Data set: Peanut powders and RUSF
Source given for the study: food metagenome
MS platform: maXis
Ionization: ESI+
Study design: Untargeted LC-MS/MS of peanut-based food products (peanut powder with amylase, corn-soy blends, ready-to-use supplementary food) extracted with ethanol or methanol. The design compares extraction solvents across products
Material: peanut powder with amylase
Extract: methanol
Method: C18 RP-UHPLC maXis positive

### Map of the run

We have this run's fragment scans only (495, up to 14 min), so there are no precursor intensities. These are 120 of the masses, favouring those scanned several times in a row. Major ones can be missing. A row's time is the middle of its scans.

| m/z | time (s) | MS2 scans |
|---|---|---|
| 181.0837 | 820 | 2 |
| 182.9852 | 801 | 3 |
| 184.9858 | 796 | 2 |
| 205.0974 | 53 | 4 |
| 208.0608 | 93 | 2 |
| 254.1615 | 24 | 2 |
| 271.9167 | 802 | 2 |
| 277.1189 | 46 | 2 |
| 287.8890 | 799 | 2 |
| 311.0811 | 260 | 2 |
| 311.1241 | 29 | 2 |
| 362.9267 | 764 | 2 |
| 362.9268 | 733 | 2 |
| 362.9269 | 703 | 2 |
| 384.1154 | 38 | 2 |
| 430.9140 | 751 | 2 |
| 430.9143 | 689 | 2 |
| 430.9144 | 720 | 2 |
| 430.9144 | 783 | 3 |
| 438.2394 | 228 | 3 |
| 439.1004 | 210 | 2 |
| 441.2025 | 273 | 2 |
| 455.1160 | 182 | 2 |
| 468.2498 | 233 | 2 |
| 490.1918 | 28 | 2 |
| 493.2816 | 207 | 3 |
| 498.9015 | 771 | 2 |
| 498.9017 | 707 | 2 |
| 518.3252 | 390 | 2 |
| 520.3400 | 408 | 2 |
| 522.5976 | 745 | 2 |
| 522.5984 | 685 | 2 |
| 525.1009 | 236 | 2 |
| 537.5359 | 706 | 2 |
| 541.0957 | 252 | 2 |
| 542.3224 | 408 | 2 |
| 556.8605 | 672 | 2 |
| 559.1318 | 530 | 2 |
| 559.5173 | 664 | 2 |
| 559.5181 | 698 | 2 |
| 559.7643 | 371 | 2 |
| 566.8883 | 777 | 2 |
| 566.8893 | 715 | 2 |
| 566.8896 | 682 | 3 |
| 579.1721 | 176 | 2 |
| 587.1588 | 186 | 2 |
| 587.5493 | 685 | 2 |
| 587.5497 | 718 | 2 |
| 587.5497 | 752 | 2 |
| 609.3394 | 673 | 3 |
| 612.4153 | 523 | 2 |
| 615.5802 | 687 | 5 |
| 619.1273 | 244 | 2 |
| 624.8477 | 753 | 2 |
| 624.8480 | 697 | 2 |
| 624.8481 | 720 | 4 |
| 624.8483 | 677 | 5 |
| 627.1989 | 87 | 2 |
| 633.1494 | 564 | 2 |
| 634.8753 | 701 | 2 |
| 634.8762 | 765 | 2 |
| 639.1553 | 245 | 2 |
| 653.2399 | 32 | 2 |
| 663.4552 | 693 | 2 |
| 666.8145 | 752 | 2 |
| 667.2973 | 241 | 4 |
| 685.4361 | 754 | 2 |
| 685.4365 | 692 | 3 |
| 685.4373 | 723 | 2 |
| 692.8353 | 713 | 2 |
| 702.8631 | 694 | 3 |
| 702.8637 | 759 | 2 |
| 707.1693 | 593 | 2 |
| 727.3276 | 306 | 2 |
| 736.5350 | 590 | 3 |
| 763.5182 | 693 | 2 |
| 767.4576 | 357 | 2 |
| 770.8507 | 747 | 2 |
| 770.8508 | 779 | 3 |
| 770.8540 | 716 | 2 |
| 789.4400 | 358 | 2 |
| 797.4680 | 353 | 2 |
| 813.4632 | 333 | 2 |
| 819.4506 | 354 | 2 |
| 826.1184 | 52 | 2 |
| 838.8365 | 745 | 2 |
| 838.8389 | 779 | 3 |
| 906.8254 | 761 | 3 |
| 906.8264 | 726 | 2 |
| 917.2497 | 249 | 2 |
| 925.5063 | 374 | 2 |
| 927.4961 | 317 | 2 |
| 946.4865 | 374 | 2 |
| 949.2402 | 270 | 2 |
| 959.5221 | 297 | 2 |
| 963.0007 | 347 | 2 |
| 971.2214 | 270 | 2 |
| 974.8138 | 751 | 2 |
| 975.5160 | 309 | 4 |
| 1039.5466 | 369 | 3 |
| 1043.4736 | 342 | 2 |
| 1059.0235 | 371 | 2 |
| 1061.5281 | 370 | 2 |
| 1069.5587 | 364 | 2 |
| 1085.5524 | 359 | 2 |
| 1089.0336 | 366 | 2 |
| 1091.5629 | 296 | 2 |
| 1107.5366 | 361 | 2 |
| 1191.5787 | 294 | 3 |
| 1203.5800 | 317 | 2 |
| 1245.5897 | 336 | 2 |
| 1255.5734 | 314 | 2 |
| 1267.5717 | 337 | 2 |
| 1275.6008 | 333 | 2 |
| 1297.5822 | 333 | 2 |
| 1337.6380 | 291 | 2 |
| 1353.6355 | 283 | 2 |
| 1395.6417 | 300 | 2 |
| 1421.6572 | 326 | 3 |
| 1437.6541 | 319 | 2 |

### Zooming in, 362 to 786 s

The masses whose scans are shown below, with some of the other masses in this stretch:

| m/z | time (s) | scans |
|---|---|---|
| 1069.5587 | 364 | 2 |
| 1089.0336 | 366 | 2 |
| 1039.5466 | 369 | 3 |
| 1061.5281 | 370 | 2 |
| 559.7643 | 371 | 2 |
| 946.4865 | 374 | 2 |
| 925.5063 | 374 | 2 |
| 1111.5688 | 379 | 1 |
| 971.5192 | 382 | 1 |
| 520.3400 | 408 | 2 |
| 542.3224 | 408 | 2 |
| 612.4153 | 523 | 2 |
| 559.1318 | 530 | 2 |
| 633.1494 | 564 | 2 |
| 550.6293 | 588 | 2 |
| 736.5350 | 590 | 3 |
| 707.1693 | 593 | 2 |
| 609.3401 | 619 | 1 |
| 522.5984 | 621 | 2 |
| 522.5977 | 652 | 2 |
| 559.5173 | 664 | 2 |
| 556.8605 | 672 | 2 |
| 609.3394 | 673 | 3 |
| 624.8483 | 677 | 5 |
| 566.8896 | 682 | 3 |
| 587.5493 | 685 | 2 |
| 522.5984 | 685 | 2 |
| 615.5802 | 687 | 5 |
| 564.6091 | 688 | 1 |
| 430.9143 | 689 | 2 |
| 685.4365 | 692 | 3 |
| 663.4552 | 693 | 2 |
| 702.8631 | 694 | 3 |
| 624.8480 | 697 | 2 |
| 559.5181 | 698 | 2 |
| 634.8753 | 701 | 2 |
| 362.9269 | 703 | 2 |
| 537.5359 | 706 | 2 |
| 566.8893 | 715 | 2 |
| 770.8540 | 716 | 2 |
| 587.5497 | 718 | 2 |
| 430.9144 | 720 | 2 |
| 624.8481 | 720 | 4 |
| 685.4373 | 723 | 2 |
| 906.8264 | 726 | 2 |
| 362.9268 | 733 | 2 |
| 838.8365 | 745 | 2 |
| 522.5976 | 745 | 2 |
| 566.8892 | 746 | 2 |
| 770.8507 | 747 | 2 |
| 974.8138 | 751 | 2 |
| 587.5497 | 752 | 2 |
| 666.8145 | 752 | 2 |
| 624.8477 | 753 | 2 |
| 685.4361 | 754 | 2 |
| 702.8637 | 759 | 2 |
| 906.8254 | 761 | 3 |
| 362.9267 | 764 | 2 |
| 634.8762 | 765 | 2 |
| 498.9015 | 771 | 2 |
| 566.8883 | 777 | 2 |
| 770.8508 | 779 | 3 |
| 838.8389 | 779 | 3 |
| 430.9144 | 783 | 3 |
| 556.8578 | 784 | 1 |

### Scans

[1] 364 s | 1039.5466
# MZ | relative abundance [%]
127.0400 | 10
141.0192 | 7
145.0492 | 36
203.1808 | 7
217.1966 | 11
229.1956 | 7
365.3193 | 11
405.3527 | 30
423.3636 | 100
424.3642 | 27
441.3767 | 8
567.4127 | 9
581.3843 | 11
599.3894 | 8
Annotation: Likely 3-Rha(1-2)Ara(1-2)GluA-22-DDMP Soyasaponenol B (NMR), CC1=C(O)C(=O)CC(OC2CC(C)(C)CC3C4=CCC5C6(C)CCC(OC7OC(C(=O)O)C(O)C(O)C7OC7OCC(O)C(O)C7OC7OC(C)C(O)C(O)C7O)C(C)(CO)C6CCC5(C)C4(C)CCC23C)O1 or a close isomer (C53H82O20, [M+H]+). Confidence 0.79. Class: Organooxygen compounds.
Fragment ions:
m/z 127.0400 C6H7O3+
m/z 141.0192 C6H5O4+
m/z 145.0492 C6H9O4+
m/z 203.1808 C15H23+
m/z 217.1966 C16H25+
m/z 229.1956 C17H25+
m/z 405.3527 C30H45+
m/z 423.3636 C30H47O+
m/z 581.3843 C36H53O6+

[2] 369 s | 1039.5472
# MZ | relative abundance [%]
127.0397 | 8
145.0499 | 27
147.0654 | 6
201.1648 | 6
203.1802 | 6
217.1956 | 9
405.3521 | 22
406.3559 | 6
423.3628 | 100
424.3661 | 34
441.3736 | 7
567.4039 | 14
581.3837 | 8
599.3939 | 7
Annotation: Likely 3-Rha(1-2)Ara(1-2)GluA-22-DDMP Soyasaponenol B (NMR), CC1=C(O)C(=O)CC(OC2CC(C)(C)CC3C4=CCC5C6(C)CCC(OC7OC(C(=O)O)C(O)C(O)C7OC7OCC(O)C(O)C7OC7OC(C)C(O)C(O)C7O)C(C)(CO)C6CCC5(C)C4(C)CCC23C)O1 or a close isomer (C53H82O20, [M+H]+). Confidence 0.80. Class: Organooxygen compounds.
Fragment ions:
m/z 127.0397 C6H7O3+
m/z 145.0499 C6H9O4+
m/z 147.0654 C6H11O4+
m/z 201.1648 C15H21+
m/z 203.1802 C15H23+
m/z 217.1956 C16H25+
m/z 405.3521 C30H45+
m/z 423.3628 C30H47O+
m/z 441.3736 C30H49O2+
m/z 581.3837 C36H53O6+
m/z 599.3939 C36H55O7+

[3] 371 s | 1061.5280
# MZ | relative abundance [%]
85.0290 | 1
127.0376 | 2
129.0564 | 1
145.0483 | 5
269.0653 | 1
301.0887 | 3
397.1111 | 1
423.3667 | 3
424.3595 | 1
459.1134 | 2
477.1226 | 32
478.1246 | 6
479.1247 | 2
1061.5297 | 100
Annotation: Appears at about the same time as scan 1, and the two masses fit one molecule, C53H82O20, as [M+H]+ there and [M+Na]+ here. Tentatively 3-Rha(1-2)Ara(1-2)GluA-22-DDMP Soyasaponenol B (NMR), CC1=C(O)C(=O)CC(OC2CC(C)(C)CC3C4=CCC5C6(C)CCC(OC7OC(C(=O)O)C(O)C(O)C7OC7OCC(O)C(O)C7OC7OC(C)C(O)C(O)C7O)C(C)(CO)C6CCC5(C)C4(C)CCC23C)O1 or a related isomer (C53H82O20, [M+Na]+). Confidence 0.59. Class: Organooxygen compounds.
Chance of each structure for C53H82O20 [M+Na]+:
3-Rha(1-2)Ara(1-2)GluA-22-DDMP Soyasaponenol B (NMR), CC1=C(O)C(=O)CC(OC2CC(C)(C)CC3C4=CCC5C6(C)CCC(OC7OC(C(=O)O)C(O)C(O)C7OC7OCC(O)C(O)C7OC7OC(C)C(O)C(O)C7O)C(C)(CO)C6CCC5(C)C4(C)CCC23C)O1 42%
something else 58%
Fragment ions:
m/z 85.0290 C4H5O2+
m/z 127.0376 C4H8NaO3+
m/z 145.0483 C4H10NaO4+
m/z 477.1226 C17H26NaO14+
m/z 1061.5297 precursor

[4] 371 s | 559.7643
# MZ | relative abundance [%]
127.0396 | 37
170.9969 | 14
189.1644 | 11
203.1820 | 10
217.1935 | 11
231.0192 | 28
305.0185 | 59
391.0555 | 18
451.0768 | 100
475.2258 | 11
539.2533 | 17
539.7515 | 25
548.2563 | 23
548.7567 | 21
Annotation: Fragments with one fitting formula: 127.0396 C6H7O3+. No formula scored well. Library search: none.

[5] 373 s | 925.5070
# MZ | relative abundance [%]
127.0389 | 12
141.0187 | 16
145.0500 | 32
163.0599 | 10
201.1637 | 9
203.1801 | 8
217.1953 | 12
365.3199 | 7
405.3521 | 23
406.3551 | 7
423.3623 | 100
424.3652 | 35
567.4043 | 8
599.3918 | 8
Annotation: Fragments with one fitting formula: 145.0500 C6H9O4+, 141.0187 C6H5O4+. No formula scored well. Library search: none.

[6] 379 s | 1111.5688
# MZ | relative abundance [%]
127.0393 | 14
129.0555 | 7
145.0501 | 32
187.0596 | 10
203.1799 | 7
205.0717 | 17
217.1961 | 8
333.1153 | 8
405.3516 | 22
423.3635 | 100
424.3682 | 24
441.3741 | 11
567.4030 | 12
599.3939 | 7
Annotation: Ion formula probably C56H87O22+. Confidence 0.56.
Fragment ions:
m/z 127.0393 C6H7O3+
m/z 129.0555 C6H9O3+
m/z 145.0501 C6H9O4+
m/z 203.1799 C15H23+
m/z 205.0717 C8H13O6+
m/z 217.1961 C16H25+
m/z 405.3516 C30H45+
m/z 423.3635 C30H47O+
m/z 441.3741 C30H49O2+

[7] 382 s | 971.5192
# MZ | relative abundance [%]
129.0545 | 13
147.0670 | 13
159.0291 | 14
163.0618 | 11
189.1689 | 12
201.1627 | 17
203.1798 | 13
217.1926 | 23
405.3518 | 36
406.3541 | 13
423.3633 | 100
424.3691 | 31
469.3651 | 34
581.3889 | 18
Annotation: Fragments with one fitting formula: 147.0670 C7H7N4+. No formula scored well. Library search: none.

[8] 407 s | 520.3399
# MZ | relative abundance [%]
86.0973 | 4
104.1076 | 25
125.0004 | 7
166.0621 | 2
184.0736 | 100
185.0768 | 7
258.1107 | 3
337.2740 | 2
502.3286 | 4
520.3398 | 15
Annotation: Lipid: LPC 18:2 (C26H50NO7P, [M+H]+). Double-bond position and branching are not determined.
Fragment ions:
m/z 86.0973 C5H12N+
m/z 104.1076 C5H14NO+
m/z 125.0004 C2H6O4P+
m/z 184.0736 C5H15NO4P+
m/z 520.3398 precursor

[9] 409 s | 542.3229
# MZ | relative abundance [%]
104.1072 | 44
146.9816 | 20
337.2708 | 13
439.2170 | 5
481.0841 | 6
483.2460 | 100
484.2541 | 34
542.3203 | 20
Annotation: Appears at about the same time as scan 8, and together they fit one molecule, C26H50NO7P, as [M+H]+ there and [M+Na]+ here. So this ion is probably C26H50NNaO7P+.

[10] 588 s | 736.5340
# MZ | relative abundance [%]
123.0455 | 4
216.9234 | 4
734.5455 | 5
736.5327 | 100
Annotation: Composition C40H75NNaO9+; not identified further. This ion alone may not settle the call.

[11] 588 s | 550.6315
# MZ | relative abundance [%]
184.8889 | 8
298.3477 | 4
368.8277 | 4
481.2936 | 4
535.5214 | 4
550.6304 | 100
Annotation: Reads as inorganic or metal-containing ion. Confidence 0.65.

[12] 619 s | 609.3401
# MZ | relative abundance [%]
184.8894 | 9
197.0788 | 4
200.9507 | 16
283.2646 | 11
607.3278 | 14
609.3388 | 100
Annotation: Ion formula probably C34H50NaO8+.

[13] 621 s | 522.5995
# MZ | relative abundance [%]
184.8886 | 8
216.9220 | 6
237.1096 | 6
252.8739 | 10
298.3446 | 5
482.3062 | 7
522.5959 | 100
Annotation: Ion formula probably C36H76N+. A better scan would help confirm this.

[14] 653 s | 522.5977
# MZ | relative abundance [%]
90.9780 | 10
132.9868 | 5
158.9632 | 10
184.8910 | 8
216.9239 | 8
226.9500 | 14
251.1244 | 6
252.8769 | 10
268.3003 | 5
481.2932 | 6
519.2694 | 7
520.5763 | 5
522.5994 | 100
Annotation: Reads as inorganic or metal-containing ion. Confidence 0.80.

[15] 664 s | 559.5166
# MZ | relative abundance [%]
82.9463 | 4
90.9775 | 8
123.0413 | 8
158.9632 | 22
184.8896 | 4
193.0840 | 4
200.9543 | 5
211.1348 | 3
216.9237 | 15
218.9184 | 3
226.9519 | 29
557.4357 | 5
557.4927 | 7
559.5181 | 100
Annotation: Reads as inorganic or metal-containing ion. Confidence 0.80.

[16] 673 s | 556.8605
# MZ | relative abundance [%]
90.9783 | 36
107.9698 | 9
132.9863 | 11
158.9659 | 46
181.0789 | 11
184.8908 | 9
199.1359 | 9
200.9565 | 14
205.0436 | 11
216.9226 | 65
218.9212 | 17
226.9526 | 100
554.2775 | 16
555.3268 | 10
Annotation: Reads as inorganic or metal-containing ion. Confidence 0.80.

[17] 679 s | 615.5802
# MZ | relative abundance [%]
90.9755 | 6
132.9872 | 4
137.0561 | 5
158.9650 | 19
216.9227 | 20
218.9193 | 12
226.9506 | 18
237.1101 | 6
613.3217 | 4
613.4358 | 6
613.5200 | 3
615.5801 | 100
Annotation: Reads as inorganic or metal-containing ion. Confidence 0.80.

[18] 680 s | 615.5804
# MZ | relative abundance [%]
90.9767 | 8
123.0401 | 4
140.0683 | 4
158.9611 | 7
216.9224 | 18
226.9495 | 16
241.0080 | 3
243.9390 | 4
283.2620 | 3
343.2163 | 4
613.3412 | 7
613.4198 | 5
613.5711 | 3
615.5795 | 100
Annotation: Reads as inorganic or metal-containing ion. Confidence 0.80.

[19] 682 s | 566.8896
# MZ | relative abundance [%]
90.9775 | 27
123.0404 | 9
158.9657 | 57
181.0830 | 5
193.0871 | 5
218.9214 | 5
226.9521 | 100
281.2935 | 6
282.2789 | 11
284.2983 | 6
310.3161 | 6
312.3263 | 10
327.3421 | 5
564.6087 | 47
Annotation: Reads as salt cluster ion. Confidence 0.80.

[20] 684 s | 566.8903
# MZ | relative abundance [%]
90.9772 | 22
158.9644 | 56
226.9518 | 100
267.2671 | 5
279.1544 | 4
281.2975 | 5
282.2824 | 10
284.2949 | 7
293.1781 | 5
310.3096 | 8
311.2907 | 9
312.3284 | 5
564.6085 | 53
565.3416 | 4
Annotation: Reads as salt cluster ion. Confidence 0.80.

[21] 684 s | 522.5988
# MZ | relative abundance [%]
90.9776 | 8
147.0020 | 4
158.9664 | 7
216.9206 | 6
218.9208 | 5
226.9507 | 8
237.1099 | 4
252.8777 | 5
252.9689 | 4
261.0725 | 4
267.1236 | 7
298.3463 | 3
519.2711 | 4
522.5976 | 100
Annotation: Ion formula probably C36H76N+. A better scan would help confirm this.

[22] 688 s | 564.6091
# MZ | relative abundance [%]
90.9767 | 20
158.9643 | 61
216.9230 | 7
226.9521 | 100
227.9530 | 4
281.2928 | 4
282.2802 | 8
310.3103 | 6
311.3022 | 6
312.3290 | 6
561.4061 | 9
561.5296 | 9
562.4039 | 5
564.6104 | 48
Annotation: Reads as inorganic or metal-containing ion. Confidence 0.80.

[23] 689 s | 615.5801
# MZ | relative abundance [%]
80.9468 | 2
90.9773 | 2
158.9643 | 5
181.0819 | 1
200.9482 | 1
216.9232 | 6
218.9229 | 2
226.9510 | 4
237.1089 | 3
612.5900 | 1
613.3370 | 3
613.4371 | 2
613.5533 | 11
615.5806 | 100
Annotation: Reads as inorganic or metal-containing ion. Confidence 0.80.

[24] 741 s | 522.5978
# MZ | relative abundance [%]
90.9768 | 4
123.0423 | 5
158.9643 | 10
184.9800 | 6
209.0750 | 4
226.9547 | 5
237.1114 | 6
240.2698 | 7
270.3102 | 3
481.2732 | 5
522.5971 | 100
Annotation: Ion formula probably C36H76N+.

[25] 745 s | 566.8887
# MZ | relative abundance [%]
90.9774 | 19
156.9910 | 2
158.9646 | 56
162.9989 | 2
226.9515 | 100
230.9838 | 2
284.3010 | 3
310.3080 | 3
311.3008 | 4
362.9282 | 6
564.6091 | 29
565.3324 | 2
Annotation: Reads as salt cluster ion. Confidence 0.80.

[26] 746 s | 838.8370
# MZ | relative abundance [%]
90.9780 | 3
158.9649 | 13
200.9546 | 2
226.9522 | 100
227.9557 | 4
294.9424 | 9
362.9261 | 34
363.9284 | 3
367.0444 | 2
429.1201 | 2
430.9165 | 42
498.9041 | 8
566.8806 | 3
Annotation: Reads as salt cluster ion. Confidence 0.89.

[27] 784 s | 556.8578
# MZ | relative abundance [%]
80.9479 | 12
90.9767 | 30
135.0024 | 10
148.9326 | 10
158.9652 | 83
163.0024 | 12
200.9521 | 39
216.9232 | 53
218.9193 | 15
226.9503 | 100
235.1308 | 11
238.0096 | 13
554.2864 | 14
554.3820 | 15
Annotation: Reads as inorganic or metal-containing ion. Confidence 0.80.

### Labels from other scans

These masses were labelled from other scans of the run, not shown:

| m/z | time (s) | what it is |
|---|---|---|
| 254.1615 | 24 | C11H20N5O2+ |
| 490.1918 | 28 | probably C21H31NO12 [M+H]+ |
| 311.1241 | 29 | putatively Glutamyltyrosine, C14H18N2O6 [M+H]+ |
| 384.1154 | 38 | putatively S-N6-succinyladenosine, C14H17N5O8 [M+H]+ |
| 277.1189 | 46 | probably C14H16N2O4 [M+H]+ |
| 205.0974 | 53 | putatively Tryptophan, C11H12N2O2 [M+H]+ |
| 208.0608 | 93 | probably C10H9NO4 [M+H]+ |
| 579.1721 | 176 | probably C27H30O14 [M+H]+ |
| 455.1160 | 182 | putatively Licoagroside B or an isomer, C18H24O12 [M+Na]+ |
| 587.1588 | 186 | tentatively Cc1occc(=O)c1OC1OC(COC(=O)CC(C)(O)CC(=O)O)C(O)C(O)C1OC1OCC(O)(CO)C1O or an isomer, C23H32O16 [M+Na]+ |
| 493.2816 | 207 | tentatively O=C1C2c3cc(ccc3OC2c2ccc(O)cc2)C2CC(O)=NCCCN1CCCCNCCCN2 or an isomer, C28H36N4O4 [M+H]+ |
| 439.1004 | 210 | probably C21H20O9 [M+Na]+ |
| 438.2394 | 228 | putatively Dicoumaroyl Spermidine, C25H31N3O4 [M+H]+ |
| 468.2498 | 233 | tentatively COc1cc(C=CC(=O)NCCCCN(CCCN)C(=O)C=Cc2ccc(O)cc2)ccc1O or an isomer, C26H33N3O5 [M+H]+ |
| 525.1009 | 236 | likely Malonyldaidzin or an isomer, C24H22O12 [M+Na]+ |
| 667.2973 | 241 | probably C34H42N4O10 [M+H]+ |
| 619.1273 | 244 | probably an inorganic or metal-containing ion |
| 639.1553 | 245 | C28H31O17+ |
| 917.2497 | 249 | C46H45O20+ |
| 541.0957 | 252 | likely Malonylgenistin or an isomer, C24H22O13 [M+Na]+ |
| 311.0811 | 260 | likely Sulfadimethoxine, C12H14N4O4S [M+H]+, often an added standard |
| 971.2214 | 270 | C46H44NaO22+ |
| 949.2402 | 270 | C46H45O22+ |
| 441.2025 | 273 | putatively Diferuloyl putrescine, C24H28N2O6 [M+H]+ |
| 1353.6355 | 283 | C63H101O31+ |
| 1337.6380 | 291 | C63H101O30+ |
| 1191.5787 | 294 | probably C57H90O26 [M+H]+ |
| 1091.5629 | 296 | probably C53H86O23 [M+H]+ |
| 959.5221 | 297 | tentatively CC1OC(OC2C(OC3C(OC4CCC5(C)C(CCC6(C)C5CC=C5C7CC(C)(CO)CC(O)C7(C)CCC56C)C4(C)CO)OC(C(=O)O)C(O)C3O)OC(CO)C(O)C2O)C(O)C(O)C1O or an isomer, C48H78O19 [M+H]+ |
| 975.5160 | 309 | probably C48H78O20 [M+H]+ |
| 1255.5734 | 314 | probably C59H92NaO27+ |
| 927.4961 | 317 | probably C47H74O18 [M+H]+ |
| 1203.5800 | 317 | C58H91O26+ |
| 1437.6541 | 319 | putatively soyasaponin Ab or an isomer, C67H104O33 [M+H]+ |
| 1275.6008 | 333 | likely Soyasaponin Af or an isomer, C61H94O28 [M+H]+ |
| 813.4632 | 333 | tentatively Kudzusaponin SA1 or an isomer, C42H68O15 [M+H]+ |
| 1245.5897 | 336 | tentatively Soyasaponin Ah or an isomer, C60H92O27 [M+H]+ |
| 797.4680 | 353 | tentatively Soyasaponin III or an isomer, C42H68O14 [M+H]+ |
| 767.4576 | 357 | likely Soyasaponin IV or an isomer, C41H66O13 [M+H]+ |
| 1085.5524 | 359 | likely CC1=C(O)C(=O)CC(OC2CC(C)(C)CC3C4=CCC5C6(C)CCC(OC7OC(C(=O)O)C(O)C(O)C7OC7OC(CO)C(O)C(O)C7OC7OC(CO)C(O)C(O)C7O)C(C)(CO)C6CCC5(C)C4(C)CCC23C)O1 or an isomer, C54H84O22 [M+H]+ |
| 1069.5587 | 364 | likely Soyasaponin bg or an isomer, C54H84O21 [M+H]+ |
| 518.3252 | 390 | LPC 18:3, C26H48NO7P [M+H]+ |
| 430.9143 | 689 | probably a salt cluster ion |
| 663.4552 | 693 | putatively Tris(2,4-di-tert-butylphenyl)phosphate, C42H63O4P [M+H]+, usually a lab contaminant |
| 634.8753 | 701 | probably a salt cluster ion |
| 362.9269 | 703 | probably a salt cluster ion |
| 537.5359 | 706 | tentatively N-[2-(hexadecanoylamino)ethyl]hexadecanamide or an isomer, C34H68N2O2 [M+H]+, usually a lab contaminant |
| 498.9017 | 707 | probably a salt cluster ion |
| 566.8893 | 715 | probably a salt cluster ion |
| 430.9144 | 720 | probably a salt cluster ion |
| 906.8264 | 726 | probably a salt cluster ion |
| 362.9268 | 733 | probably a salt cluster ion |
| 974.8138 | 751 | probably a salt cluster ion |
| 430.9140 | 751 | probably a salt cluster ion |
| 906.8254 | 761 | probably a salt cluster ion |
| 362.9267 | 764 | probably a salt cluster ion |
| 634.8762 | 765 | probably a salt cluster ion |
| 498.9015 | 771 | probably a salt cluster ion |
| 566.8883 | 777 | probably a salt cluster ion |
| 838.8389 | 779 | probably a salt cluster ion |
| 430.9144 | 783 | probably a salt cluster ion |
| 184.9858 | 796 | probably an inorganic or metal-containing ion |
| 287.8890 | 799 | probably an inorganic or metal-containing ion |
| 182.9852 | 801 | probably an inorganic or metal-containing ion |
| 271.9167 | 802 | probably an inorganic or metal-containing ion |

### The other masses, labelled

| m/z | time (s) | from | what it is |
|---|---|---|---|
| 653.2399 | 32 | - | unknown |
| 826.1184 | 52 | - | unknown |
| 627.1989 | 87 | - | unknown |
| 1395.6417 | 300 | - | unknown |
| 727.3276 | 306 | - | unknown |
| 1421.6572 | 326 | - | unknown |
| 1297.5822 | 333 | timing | probably [M+Na]+ of the molecule that gives 1275.6008 (likely Soyasaponin Af or an isomer) |
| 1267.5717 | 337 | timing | probably [M+Na]+ of the molecule that gives 1245.5897 (tentatively Soyasaponin Ah or an isomer) |
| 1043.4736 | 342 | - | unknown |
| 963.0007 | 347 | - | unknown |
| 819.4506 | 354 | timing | probably [M+Na]+ of the molecule that gives 797.4680 (tentatively Soyasaponin III or an isomer) |
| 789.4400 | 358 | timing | probably [M+Na]+ of the molecule that gives 767.4576 (likely Soyasaponin IV or an isomer) |
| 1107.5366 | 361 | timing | probably [M+Na]+ of the molecule that gives 1085.5524 (C54H84O22) |
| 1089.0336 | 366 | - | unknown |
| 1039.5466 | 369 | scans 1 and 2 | likely 3-Rha(1-2)Ara(1-2)GluA-22-DDMP Soyasaponenol B (NMR) or an isomer, C53H82O20 [M+H]+ |
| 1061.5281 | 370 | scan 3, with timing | probably [M+Na]+ of the molecule that gives 1039.5466 (C53H82O20) |
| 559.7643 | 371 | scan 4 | unknown |
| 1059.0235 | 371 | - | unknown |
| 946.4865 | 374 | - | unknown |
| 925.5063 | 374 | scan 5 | unknown |
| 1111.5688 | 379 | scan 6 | tentatively C56H87O22+ |
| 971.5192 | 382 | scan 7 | unknown |
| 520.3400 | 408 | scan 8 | LPC 18:2, C26H50NO7P [M+H]+ |
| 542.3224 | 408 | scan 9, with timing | probably [M+Na]+ of the molecule that gives 520.3400 (LPC 18:2) |
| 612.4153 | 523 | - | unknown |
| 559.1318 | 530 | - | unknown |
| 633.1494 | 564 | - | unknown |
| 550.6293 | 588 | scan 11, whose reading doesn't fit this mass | unknown |
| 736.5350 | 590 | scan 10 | probably C40H75NNaO9+ |
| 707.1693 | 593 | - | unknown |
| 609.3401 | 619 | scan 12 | tentatively C34H50NaO8+ |
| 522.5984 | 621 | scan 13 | tentatively C36H76N+ |
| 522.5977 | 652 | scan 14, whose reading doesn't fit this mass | unknown |
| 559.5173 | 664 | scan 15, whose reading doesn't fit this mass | unknown |
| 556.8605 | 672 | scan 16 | probably an inorganic or metal-containing ion |
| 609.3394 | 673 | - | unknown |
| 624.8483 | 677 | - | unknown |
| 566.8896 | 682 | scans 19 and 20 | probably a salt cluster ion |
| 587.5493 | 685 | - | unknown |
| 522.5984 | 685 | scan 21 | tentatively C36H76N+ |
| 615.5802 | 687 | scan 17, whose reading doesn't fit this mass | unknown |
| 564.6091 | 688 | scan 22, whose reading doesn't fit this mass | unknown |
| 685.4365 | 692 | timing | probably [M+Na]+ of the molecule that gives 663.4552 (putatively Tris(2,4-di-tert-butylphenyl)phosphate), usually a lab contaminant |
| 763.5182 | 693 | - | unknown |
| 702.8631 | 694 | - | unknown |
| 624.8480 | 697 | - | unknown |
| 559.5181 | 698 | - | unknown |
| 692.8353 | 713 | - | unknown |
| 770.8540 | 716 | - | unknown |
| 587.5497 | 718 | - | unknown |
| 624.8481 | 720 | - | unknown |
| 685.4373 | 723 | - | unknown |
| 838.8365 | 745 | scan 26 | probably a salt cluster ion |
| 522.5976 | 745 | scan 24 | tentatively C36H76N+ |
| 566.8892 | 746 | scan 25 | probably a salt cluster ion |
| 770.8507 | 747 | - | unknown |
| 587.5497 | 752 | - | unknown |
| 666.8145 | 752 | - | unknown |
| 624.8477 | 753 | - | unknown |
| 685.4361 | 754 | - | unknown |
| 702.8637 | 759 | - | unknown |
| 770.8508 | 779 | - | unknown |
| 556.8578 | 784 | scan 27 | probably an inorganic or metal-containing ion |
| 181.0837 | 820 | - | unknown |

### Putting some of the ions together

- At 333 s, 2 masses probably come from one molecule, likely Soyasaponin Af or an isomer (C61H94O28): 1275.6008 [M+H]+ and 1297.5822 [M+Na]+.
- At 336 s, 2 masses probably come from one molecule, tentatively Soyasaponin Ah or an isomer (C60H92O27): 1245.5897 [M+H]+ and 1267.5717 [M+Na]+.
- At 353 s, 2 masses probably come from one molecule, tentatively Soyasaponin III or an isomer (C42H68O14): 797.4680 [M+H]+ and 819.4506 [M+Na]+.
- At 357 s, 2 masses probably come from one molecule, likely Soyasaponin IV or an isomer (C41H66O13): 767.4576 [M+H]+ and 789.4400 [M+Na]+.
- At 359 s, 2 masses probably come from one molecule, likely CC1=C(O)C(=O)CC(OC2CC(C)(C)CC3C4=CCC5C6(C)CCC(OC7OC(C(=O)O)C(O)C(O)C7OC7OC(CO)C(O)C(O)C7OC7OC(CO)C(O)C(O)C7O)C(C)(CO)C6CCC5(C)C4(C)CCC23C)O1 or an isomer (C54H84O22): 1085.5524 [M+H]+ and 1107.5366 [M+Na]+.
- At 369 s, 2 masses probably come from one molecule, likely 3-Rha(1-2)Ara(1-2)GluA-22-DDMP Soyasaponenol B (NMR) or an isomer (C53H82O20): 1039.5466 [M+H]+ and 1061.5281 [M+Na]+.
- At 408 s, 2 masses probably come from one molecule, LPC 18:2 (C26H50NO7P): 520.3400 [M+H]+ and 542.3224 [M+Na]+.
- At 693 s, 2 masses probably come from one molecule, putatively Tris(2,4-di-tert-butylphenyl)phosphate (C42H63O4P), usually a lab contaminant: 663.4552 [M+H]+ and 685.4365 [M+Na]+.